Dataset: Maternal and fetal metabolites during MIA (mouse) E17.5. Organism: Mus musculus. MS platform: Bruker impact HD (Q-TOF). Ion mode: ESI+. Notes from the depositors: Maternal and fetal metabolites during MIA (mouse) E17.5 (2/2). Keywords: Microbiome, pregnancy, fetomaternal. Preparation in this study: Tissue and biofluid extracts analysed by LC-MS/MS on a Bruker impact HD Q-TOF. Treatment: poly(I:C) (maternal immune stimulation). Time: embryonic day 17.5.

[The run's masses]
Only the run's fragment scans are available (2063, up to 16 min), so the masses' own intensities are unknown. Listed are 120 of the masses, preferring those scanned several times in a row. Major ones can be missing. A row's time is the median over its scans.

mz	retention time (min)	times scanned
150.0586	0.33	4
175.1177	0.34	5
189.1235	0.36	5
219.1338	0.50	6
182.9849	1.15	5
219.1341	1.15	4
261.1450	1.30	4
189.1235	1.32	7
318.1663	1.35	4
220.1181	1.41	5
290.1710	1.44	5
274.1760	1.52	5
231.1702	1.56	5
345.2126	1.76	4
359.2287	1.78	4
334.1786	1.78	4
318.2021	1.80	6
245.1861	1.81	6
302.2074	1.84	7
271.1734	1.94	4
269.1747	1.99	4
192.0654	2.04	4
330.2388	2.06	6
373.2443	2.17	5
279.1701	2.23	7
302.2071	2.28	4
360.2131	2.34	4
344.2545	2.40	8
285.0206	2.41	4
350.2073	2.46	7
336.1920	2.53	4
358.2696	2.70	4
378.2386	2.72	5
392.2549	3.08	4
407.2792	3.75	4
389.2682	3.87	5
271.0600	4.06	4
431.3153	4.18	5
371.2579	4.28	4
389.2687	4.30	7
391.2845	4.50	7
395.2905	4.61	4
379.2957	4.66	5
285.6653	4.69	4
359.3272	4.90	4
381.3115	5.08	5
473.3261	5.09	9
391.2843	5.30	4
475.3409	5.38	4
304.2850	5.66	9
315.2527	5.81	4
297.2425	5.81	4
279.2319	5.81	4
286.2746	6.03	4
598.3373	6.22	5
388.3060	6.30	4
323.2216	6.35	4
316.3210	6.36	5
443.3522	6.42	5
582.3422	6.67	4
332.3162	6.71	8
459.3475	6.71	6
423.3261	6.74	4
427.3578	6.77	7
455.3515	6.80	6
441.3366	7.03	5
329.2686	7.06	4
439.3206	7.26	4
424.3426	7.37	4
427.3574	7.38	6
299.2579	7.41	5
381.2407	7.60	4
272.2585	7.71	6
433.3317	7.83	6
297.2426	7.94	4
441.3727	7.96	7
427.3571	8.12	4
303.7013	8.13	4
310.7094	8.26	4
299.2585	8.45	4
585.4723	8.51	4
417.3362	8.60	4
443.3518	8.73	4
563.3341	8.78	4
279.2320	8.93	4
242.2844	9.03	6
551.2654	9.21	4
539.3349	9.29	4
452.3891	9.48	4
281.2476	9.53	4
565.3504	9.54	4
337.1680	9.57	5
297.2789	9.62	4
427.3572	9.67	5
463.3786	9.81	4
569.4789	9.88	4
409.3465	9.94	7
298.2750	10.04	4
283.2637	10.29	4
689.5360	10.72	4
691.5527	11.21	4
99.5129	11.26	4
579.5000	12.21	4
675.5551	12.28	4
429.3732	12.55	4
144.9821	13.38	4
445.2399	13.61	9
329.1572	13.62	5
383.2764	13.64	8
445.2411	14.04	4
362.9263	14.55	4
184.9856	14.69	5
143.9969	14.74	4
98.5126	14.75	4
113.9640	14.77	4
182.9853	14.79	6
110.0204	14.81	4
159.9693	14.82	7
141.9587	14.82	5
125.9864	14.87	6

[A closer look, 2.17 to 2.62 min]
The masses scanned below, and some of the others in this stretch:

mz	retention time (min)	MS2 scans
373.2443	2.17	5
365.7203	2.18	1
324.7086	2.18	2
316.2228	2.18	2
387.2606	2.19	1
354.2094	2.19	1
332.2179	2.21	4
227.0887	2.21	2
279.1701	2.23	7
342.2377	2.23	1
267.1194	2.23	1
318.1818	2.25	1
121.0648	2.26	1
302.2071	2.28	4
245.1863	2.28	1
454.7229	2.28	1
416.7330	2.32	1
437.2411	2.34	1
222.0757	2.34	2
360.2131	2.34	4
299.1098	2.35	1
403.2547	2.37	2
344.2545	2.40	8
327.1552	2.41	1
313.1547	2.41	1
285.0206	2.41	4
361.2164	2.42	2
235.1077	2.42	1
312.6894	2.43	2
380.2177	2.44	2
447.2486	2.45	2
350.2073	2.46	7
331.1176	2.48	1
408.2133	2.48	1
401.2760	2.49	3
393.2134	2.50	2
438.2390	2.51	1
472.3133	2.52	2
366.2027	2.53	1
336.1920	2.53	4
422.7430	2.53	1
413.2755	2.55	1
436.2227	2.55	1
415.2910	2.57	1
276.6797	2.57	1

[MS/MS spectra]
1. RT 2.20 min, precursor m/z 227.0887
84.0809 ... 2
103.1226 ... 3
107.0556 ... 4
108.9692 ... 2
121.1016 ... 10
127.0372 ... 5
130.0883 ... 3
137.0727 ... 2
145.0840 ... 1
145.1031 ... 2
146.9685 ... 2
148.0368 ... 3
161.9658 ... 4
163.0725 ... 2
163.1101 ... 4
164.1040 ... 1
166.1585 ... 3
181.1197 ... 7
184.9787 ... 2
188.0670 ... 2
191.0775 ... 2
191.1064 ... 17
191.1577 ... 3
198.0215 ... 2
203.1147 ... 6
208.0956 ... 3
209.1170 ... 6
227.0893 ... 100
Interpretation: Neutral losses: CH2O2 + H2O to 163.0725. Small ions: 84.0809 C5H10N+.

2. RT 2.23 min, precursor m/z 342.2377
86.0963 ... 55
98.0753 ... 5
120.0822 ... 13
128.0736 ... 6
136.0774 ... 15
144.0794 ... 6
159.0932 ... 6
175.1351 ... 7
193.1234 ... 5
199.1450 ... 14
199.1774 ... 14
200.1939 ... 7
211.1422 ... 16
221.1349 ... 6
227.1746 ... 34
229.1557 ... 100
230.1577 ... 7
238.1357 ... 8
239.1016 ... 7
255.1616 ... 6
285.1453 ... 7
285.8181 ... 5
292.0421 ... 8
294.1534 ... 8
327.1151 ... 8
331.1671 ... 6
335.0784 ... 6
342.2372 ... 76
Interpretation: C17H32N3O4+; most likely C17H31N3O4 as [M+H]+. No structure assigned.
Peak assignments:
m/z 86.0963 C5H12N+
m/z 120.0822 C8H10N+
m/z 159.0932 C10H11N2+
m/z 193.1234 C12H17O2+
m/z 199.1450 C10H19N2O2+
m/z 227.1746 C12H23N2O2+
m/z 229.1557 C11H21N2O3+
m/z 342.2372 C17H32N3O4+ (precursor)
Chance of each structure for C17H31N3O4 [M+H]+:
20% diprotin A, CCC(C)C(N)C(=O)N1CCCC1C(=O)NC(C(=O)O)C(C)CC
5% Ile-Ile-Pro, CCC(C)C(N)C(=O)NC(C(=O)N1CCCC1C(=O)O)C(C)CC
5% Leu-Ile-Pro, CCC(C)C(NC(=O)C(N)CC(C)C)C(=O)N1CCCC1C(=O)O
4% Ile-Leu-Pro, CCC(C)C(N)C(=O)NC(CC(C)C)C(=O)N1CCCC1C(=O)O
4% Leu-Pro-Ile, CCC(C)C(NC(=O)C1CCCN1C(=O)C(N)CC(C)C)C(=O)O
62% none of these

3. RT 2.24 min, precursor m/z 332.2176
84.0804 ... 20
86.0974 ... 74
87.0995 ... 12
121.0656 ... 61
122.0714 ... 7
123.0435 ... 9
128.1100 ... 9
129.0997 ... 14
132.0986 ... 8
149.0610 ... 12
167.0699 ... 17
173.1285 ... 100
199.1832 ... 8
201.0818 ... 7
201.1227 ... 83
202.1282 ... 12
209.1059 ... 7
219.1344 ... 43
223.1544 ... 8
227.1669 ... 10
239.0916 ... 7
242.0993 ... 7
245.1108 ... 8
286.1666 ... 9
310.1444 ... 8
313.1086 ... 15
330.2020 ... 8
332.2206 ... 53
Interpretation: Best ion formula, uncertain: C15H30N3O5+.
Peak assignments:
m/z 84.0804 C5H10N+
m/z 86.0974 C5H12N+
m/z 121.0656 C8H9O+
m/z 123.0435 C7H7O2+
m/z 149.0610 C9H9O2+
m/z 167.0699 C9H11O3+
m/z 173.1285 C8H17N2O2+
m/z 201.1227 C9H17N2O3+
m/z 219.1344 C9H19N2O4+
m/z 223.1544 C10H23O5+
m/z 286.1666 C14H24NO5+ (CH6N2 lost)
m/z 332.2206 C15H30N3O5+ (precursor)
Chance of each structure for C15H29N3O5 [M+H]+:
14% Ser-Leu-Leu, CC(C)CC(NC(=O)C(CC(C)C)NC(=O)C(N)CO)C(=O)O
8% Ser-Leu-Ile, CCC(C)C(NC(=O)C(CC(C)C)NC(=O)C(N)CO)C(=O)O
8% Ser-Ile-Leu, CCC(C)C(NC(=O)C(N)CO)C(=O)NC(CC(C)C)C(=O)O
8% Leu-Ser-Leu, CC(C)CC(N)C(=O)NC(CO)C(=O)NC(CC(C)C)C(=O)O
6% Ser-Ile-Ile, CCC(C)C(NC(=O)C(NC(=O)C(N)CO)C(C)CC)C(=O)O
56% none of these

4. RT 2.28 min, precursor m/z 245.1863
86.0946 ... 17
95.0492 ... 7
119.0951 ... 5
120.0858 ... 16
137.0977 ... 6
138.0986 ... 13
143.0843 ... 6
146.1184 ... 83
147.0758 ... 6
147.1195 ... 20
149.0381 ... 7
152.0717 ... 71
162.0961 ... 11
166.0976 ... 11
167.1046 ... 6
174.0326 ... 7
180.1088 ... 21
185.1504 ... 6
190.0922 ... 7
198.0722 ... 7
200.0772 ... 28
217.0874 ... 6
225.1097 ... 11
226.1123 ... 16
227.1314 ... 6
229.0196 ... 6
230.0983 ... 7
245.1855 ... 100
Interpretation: Best ion formula, uncertain: C12H25N2O3+. A better scan would help confirm this. Much of the strong signal is not assigned to this ion.

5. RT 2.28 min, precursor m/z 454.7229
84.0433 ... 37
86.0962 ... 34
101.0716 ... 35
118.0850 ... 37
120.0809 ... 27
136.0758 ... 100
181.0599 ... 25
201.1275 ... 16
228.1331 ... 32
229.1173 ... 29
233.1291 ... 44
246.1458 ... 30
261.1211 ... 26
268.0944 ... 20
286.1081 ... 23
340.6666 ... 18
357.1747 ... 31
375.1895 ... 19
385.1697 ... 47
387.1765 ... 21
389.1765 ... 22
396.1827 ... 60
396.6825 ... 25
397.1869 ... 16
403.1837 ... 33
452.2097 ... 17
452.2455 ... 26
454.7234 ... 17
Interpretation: Small ions: 120.0809 C8H10N+, 101.0716 C4H9N2O+, 86.0962 C5H12N+.

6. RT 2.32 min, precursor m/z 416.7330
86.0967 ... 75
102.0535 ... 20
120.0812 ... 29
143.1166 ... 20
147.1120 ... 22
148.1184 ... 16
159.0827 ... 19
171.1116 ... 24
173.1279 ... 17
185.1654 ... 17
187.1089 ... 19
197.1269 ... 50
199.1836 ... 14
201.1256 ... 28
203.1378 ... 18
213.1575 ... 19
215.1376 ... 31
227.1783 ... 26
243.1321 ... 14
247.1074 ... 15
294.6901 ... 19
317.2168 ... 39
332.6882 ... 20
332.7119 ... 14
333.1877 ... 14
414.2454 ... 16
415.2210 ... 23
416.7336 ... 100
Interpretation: Small ions: 147.1120 C6H15N2O2+, 120.0812 C8H10N+, 86.0967 C5H12N+.

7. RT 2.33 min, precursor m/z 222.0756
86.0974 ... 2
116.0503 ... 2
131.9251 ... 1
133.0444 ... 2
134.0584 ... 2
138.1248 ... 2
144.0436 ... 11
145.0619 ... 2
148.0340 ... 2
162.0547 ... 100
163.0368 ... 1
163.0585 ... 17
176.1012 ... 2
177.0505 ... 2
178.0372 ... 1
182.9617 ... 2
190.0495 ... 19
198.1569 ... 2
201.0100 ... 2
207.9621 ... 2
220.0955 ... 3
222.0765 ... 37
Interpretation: C11H12NO4+; most likely C11H11NO4 as [M+H]+. No structure assigned.
Peak assignments:
m/z 144.0436 C9H6NO+ (C2H6O3 lost)
m/z 162.0547 C9H8NO2+ (C2H4O2 lost)
m/z 190.0495 C10H8NO3+ (CH4O lost)
m/z 222.0765 C11H12NO4+ (precursor)
Chance of each structure for C11H11NO4 [M+H]+:
12% Methyl 5-hydroxyoxindole-3-acetate, COC(=O)CC1C(=O)Nc2ccc(O)cc21
88% none of these

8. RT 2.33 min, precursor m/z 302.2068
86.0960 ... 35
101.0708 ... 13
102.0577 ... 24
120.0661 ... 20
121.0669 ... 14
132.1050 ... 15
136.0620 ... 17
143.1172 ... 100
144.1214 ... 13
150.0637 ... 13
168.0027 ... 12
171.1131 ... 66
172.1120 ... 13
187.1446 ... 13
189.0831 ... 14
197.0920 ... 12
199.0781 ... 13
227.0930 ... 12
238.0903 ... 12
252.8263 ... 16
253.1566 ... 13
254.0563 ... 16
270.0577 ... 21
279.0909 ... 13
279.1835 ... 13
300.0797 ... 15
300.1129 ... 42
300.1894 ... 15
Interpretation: The ion is C14H28N3O4+. A better scan would help confirm this.

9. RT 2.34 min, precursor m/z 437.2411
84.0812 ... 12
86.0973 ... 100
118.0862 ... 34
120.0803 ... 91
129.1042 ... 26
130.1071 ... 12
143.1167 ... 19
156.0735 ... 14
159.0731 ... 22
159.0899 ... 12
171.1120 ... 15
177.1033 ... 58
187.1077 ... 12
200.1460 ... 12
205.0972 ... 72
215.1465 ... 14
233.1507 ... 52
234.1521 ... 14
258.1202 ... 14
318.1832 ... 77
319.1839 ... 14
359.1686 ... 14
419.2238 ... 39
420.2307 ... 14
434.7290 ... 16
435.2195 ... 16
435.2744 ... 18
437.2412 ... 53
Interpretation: Small ions: 118.0862 C5H12NO2+, 86.0973 C5H12N+, 84.0812 C5H10N+.

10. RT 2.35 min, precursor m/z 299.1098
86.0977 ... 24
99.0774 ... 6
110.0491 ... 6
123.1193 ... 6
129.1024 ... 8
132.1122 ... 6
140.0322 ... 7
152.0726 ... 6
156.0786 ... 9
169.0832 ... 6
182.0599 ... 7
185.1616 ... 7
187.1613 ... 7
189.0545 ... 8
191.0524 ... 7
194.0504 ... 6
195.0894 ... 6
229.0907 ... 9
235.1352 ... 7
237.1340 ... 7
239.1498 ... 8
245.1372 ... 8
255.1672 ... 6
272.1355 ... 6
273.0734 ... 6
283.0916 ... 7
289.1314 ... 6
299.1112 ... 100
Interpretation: Small ions: 132.1122 C5H14N3O+, 86.0977 C5H12N+.

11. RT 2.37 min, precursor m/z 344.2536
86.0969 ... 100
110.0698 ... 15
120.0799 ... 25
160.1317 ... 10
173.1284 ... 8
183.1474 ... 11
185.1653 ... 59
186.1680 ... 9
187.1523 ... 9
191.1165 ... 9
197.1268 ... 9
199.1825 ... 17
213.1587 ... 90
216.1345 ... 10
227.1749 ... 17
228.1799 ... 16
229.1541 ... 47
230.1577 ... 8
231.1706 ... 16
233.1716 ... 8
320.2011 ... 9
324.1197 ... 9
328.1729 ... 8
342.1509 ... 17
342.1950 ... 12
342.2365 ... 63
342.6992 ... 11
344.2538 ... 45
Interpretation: C17H34N3O4+; most likely C17H33N3O4 as [M+H]+. No structure assigned.
Peak assignments:
m/z 86.0969 C5H12N+
m/z 120.0799 C8H10N+
m/z 173.1284 C8H17N2O2+
m/z 185.1653 C10H21N2O+
m/z 213.1587 C11H21N2O2+
m/z 216.1345 C9H18N3O3+
m/z 227.1749 C12H23N2O2+
m/z 229.1541 C11H21N2O3+
m/z 231.1706 C11H23N2O3+
m/z 344.2538 C17H34N3O4+ (precursor)

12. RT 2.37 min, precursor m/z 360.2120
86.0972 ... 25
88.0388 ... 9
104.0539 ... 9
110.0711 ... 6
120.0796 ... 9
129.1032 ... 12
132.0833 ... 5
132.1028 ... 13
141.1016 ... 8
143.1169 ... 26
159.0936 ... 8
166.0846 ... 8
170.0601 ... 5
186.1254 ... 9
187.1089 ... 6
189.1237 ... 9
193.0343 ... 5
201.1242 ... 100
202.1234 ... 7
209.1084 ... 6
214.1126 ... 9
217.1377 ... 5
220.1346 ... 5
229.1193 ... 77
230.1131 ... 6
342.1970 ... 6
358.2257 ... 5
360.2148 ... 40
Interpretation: C16H30N3O6+; most likely C16H29N3O6 as [M+H]+. No structure assigned.
Peak assignments:
m/z 86.0972 C5H12N+
m/z 88.0388 C3H6NO2+
m/z 110.0711 C5H8N3+
m/z 120.0796 C8H10N+
m/z 129.1032 C6H13N2O+
m/z 132.1028 C6H14NO2+
m/z 141.1016 C7H13N2O+
m/z 143.1169 C7H15N2O+
m/z 170.0601 C11H8NO+
m/z 187.1089 C8H15N2O3+
m/z 189.1237 C8H17N2O3+
m/z 201.1242 C9H17N2O3+
m/z 202.1234 C13H16NO+
m/z 220.1346 C13H18NO2+
m/z 229.1193 C10H17N2O4+
m/z 230.1131 C9H16N3O4+
m/z 360.2148 C16H30N3O6+ (precursor)
Chance of each structure for C16H29N3O6 [M+H]+:
10% Leu-Asp-Leu, CC(C)CC(N)C(=O)NC(CC(=O)O)C(=O)NC(CC(C)C)C(=O)O
9% Asp-Ile-Leu, CCC(C)C(NC(=O)C(N)CC(=O)O)C(=O)NC(CC(C)C)C(=O)O
7% Asp-Leu-Leu, CC(C)CC(NC(=O)C(CC(C)C)NC(=O)C(N)CC(=O)O)C(=O)O
7% Asp-Ile-Ile, CCC(C)C(NC(=O)C(NC(=O)C(N)CC(=O)O)C(C)CC)C(=O)O
6% Leu-Asp-Ile, CCC(C)C(NC(=O)C(CC(=O)O)NC(=O)C(N)CC(C)C)C(=O)O
61% none of these

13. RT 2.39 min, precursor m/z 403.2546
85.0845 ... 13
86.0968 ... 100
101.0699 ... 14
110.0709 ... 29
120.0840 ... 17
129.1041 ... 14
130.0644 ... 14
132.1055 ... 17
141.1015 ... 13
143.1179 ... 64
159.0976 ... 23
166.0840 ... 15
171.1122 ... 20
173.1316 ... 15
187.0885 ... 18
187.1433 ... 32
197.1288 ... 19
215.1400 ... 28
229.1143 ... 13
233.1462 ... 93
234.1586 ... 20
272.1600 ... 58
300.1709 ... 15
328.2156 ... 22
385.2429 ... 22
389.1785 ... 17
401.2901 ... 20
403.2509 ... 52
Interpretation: Neutral losses: H2O to 385.2429. Small ions: 101.0699 C4H9N2O+, 86.0968 C5H12N+.

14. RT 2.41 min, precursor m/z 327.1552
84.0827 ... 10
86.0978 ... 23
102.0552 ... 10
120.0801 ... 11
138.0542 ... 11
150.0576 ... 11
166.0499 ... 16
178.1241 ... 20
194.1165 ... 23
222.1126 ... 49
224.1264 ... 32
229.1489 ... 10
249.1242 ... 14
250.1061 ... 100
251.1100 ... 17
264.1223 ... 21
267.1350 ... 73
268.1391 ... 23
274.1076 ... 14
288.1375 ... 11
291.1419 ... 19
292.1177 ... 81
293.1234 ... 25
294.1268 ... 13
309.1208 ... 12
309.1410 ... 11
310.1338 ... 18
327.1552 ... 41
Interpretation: Best ion formula, uncertain: C15H23N2O6+.
Peak assignments:
m/z 86.0978 C5H12N+
m/z 102.0552 C4H8NO2+
m/z 120.0801 C8H10N+
m/z 138.0542 C7H8NO2+
m/z 166.0499 C8H8NO3+
m/z 178.1241 C11H16NO+
m/z 194.1165 C11H16NO2+
m/z 222.1126 C12H16NO3+
m/z 249.1242 C13H17N2O3+ (C2H6O3 lost)
m/z 250.1061 C13H16NO4+ (C2H7NO2 lost)
m/z 264.1223 C14H18NO4+ (CH5NO2 lost)
m/z 267.1350 C13H19N2O4+ (C2H4O2 lost)
m/z 274.1076 C15H16NO4+ (2 H2O + NH3 lost)
m/z 292.1177 C15H18NO5+ (H2O + NH3 lost)
m/z 327.1552 C15H23N2O6+ (precursor)

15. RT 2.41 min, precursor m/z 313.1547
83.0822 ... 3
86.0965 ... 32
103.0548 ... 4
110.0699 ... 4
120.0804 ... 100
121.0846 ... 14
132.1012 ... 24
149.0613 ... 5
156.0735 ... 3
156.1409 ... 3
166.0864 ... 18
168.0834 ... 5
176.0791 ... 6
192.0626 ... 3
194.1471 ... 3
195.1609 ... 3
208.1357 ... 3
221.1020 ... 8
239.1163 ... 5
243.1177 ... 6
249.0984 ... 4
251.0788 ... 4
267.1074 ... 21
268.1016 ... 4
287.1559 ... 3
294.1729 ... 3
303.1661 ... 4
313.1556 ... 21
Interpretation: Likely Phe-Phe, NC(Cc1ccccc1)C(=O)NC(Cc1ccccc1)C(=O)O or a close isomer (C18H20N2O3, [M+H]+).
Peak assignments:
m/z 86.0965 C5H12N+
m/z 103.0548 C8H7+
m/z 120.0804 C8H10N+
m/z 132.1012 C6H14NO2+
m/z 166.0864 C9H12NO2+
m/z 239.1163 C15H15N2O+ (C3H6O2 lost)
m/z 313.1556 C18H21N2O3+ (precursor)

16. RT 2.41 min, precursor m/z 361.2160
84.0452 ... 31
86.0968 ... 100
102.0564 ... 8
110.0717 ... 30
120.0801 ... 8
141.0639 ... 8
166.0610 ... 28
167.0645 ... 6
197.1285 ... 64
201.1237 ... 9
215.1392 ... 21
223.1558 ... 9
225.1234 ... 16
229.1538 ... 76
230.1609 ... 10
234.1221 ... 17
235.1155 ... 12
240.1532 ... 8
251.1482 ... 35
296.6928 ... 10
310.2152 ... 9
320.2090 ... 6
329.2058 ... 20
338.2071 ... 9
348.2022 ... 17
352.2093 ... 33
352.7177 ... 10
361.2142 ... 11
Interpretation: Best ion formula, uncertain: C16H30N3O6+. What was isolated is the M+1 isotope of that ion.

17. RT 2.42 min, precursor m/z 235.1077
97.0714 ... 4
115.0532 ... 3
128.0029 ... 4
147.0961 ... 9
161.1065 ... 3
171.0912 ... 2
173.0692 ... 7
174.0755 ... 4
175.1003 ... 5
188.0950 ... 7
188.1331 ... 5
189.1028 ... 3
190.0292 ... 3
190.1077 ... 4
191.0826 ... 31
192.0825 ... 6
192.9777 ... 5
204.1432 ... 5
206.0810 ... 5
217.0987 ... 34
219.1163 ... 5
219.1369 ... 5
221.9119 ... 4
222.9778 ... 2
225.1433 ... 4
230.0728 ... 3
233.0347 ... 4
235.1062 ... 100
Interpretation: C12H15N2O3+; most likely C12H14N2O3 as [M+H]+. No structure assigned.
Peak assignments:
m/z 115.0532 C9H7+
m/z 161.1065 C10H13N2+ (C2H2O3 lost)
m/z 171.0912 C11H11N2+ (CH2O2 + H2O lost)
m/z 189.1028 C11H13N2O+ (CH2O2 lost)
m/z 191.0826 C10H11N2O2+ (C2H4O lost)
m/z 206.0810 C11H12NO3+ (CH3N lost)
m/z 217.0987 C12H13N2O2+ (H2O lost)
m/z 235.1062 C12H15N2O3+ (precursor)

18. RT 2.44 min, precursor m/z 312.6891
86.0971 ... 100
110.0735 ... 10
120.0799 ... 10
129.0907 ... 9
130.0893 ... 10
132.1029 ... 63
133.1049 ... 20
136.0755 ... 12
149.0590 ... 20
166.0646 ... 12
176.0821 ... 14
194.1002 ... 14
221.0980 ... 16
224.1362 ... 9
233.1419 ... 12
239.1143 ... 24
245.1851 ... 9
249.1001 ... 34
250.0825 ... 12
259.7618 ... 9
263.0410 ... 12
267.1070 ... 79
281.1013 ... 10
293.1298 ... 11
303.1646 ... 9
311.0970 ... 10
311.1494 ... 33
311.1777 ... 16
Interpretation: Small ions: 86.0971 C5H12N+.

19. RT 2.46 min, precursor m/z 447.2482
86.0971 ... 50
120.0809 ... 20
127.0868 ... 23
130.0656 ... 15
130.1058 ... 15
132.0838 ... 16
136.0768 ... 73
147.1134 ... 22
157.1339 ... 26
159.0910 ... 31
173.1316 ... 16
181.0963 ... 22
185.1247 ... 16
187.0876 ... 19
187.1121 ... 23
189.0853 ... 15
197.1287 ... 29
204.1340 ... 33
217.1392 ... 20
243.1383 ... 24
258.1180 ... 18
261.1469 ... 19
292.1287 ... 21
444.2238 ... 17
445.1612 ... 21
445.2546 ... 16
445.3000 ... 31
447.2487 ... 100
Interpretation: Small ions: 136.0768 C8H10NO+, 130.0656 C9H8N+, 120.0809 C8H10N+, 86.0971 C5H12N+.

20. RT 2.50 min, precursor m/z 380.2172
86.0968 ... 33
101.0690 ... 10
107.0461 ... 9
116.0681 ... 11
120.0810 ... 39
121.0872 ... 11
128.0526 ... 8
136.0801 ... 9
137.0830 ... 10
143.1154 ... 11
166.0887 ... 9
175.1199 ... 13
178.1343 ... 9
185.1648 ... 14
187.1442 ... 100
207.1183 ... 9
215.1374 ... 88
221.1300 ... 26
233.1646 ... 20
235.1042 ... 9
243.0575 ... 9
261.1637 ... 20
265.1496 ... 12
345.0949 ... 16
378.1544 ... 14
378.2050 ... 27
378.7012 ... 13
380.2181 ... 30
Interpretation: C19H30N3O5+; most likely C19H29N3O5 as [M+H]+. No structure assigned.
Peak assignments:
m/z 86.0968 C5H12N+
m/z 107.0461 C2H7N2O3+
m/z 120.0810 C8H10N+
m/z 178.1343 C10H16N3+
m/z 185.1648 C10H21N2O+
m/z 187.1442 C9H19N2O2+
m/z 207.1183 C16H15+
m/z 221.1300 C12H17N2O2+
m/z 233.1646 C14H21N2O+
m/z 380.2181 C19H30N3O5+ (precursor)
Chance of each structure for C19H29N3O5 [M+H]+:
20% Thr-Leu-Phe, CC(C)CC(NC(=O)C(N)C(C)O)C(=O)NC(Cc1ccccc1)C(=O)O
18% Thr-Ile-Phe, CCC(C)C(NC(=O)C(N)C(C)O)C(=O)NC(Cc1ccccc1)C(=O)O
62% none of these

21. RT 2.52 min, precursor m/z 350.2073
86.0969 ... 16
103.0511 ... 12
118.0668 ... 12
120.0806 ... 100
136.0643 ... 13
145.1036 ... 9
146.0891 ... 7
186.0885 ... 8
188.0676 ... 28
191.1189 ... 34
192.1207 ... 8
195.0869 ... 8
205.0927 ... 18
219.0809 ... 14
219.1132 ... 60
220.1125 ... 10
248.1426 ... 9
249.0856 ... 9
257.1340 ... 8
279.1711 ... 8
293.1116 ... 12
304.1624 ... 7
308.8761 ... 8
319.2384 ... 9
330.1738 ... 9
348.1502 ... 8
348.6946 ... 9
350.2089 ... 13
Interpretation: C18H28N3O4+; most likely C18H27N3O4 as [M+H]+. No structure assigned.
Peak assignments:
m/z 86.0969 C5H12N+
m/z 103.0511 C3H7N2O2+
m/z 120.0806 C8H10N+
m/z 186.0885 C7H12N3O3+
m/z 188.0676 C6H10N3O4+
m/z 191.1189 C11H15N2O+
m/z 219.1132 C12H15N2O2+
m/z 220.1125 C16H14N+
m/z 249.0856 C12H13N2O4+
m/z 279.1711 C15H23N2O3+ (C3H5NO lost)
m/z 350.2089 C18H28N3O4+ (precursor)
Chance of each structure for C18H27N3O4 [M+H]+:
15% Ala-Phe-Leu, CC(C)CC(NC(=O)C(Cc1ccccc1)NC(=O)C(C)N)C(=O)O
10% Ala-Phe-Ile, CCC(C)C(NC(=O)C(Cc1ccccc1)NC(=O)C(C)N)C(=O)O
75% none of these

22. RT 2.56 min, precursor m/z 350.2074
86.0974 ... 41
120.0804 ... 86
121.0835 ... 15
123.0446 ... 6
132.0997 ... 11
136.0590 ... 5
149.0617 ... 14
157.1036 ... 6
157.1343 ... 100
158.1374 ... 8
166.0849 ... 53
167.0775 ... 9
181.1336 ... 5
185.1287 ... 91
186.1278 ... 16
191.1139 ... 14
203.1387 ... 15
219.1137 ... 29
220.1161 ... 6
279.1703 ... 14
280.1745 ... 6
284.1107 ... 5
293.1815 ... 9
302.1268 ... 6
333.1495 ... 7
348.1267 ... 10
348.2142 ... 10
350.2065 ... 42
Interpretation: Tentatively Ala-Leu-Phe, CC(C)CC(NC(=O)C(C)N)C(=O)NC(Cc1ccccc1)C(=O)O or a related isomer (C18H27N3O4, [M+H]+). Likely class: Polypeptides.
Peak assignments:
m/z 86.0974 C5H12N+
m/z 120.0804 C8H10N+
m/z 123.0446 C7H7O2+
m/z 157.1343 C8H17N2O+
m/z 181.1336 C10H17N2O+
m/z 185.1287 C9H17N2O2+
m/z 186.1278 C13H16N+
m/z 203.1387 C9H19N2O3+
m/z 219.1137 C12H15N2O2+
m/z 279.1703 C15H23N2O3+ (C3H5NO lost)
m/z 350.2065 C18H28N3O4+ (precursor)
Chance of each structure for C18H27N3O4 [M+H]+:
40% Ala-Leu-Phe, CC(C)CC(NC(=O)C(C)N)C(=O)NC(Cc1ccccc1)C(=O)O
4% Ala-Ile-Phe, CCC(C)C(NC(=O)C(C)N)C(=O)NC(Cc1ccccc1)C(=O)O
3% Ala-Phe-Leu, CC(C)CC(NC(=O)C(Cc1ccccc1)NC(=O)C(C)N)C(=O)O
53% none of these

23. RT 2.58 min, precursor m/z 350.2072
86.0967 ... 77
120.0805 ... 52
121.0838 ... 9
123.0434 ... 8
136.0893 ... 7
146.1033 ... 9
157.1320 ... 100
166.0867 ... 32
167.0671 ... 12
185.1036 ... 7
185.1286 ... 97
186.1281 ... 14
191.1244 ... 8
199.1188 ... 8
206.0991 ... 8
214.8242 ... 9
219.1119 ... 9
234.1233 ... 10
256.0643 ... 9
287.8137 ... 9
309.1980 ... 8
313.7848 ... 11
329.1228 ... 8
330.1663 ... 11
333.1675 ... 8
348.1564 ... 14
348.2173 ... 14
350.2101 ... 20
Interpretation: The ion is C18H28N3O4+. Likely class: Polypeptides.
Peak assignments:
m/z 86.0967 C5H12N+
m/z 120.0805 C8H10N+
m/z 123.0434 C7H7O2+
m/z 166.0867 C9H12NO2+
m/z 185.1286 C9H17N2O2+
m/z 186.1281 C13H16N+
m/z 219.1119 C12H15N2O2+
m/z 234.1233 C12H16N3O2+
m/z 350.2101 C18H28N3O4+ (precursor)

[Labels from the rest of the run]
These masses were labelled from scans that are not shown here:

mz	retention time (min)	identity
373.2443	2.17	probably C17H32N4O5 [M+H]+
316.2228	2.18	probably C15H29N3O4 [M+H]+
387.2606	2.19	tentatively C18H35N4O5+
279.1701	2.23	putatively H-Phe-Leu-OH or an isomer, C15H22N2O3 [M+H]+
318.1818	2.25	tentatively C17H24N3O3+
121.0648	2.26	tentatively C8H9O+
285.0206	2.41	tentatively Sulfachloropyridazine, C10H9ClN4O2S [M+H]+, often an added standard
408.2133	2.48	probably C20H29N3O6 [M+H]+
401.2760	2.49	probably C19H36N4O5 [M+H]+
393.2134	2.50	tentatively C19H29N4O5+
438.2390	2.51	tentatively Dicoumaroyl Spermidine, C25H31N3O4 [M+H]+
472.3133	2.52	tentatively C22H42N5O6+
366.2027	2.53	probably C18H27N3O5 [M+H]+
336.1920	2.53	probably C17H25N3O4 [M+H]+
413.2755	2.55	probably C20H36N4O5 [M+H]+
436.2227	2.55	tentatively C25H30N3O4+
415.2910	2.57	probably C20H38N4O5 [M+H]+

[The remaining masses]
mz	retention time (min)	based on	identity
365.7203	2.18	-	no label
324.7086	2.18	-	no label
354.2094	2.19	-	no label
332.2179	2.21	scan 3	tentatively C15H30N3O5+
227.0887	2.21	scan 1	no label
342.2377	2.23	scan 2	probably C17H31N3O4 [M+H]+
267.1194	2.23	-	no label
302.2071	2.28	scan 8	probably C14H28N3O4+
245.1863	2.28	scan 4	tentatively C12H25N2O3+ (the spectrum may be mixed)
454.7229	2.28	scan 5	no label
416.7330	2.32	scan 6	no label
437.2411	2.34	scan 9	no label
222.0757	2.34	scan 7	probably C11H11NO4 [M+H]+
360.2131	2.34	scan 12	probably C16H29N3O6 [M+H]+
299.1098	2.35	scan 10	no label
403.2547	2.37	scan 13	no label
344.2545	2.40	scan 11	probably C17H33N3O4 [M+H]+
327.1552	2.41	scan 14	tentatively C15H23N2O6+
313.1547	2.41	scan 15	likely Phe-Phe or an isomer, C18H20N2O3 [M+H]+
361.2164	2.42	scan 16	perhaps an isotope peak of C16H30N3O6+
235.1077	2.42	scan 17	probably C12H14N2O3 [M+H]+
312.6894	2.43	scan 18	no label
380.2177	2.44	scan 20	probably C19H29N3O5 [M+H]+
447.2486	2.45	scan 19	no label
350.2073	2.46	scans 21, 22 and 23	tentatively Ala-Leu-Phe or an isomer, C18H27N3O4 [M+H]+
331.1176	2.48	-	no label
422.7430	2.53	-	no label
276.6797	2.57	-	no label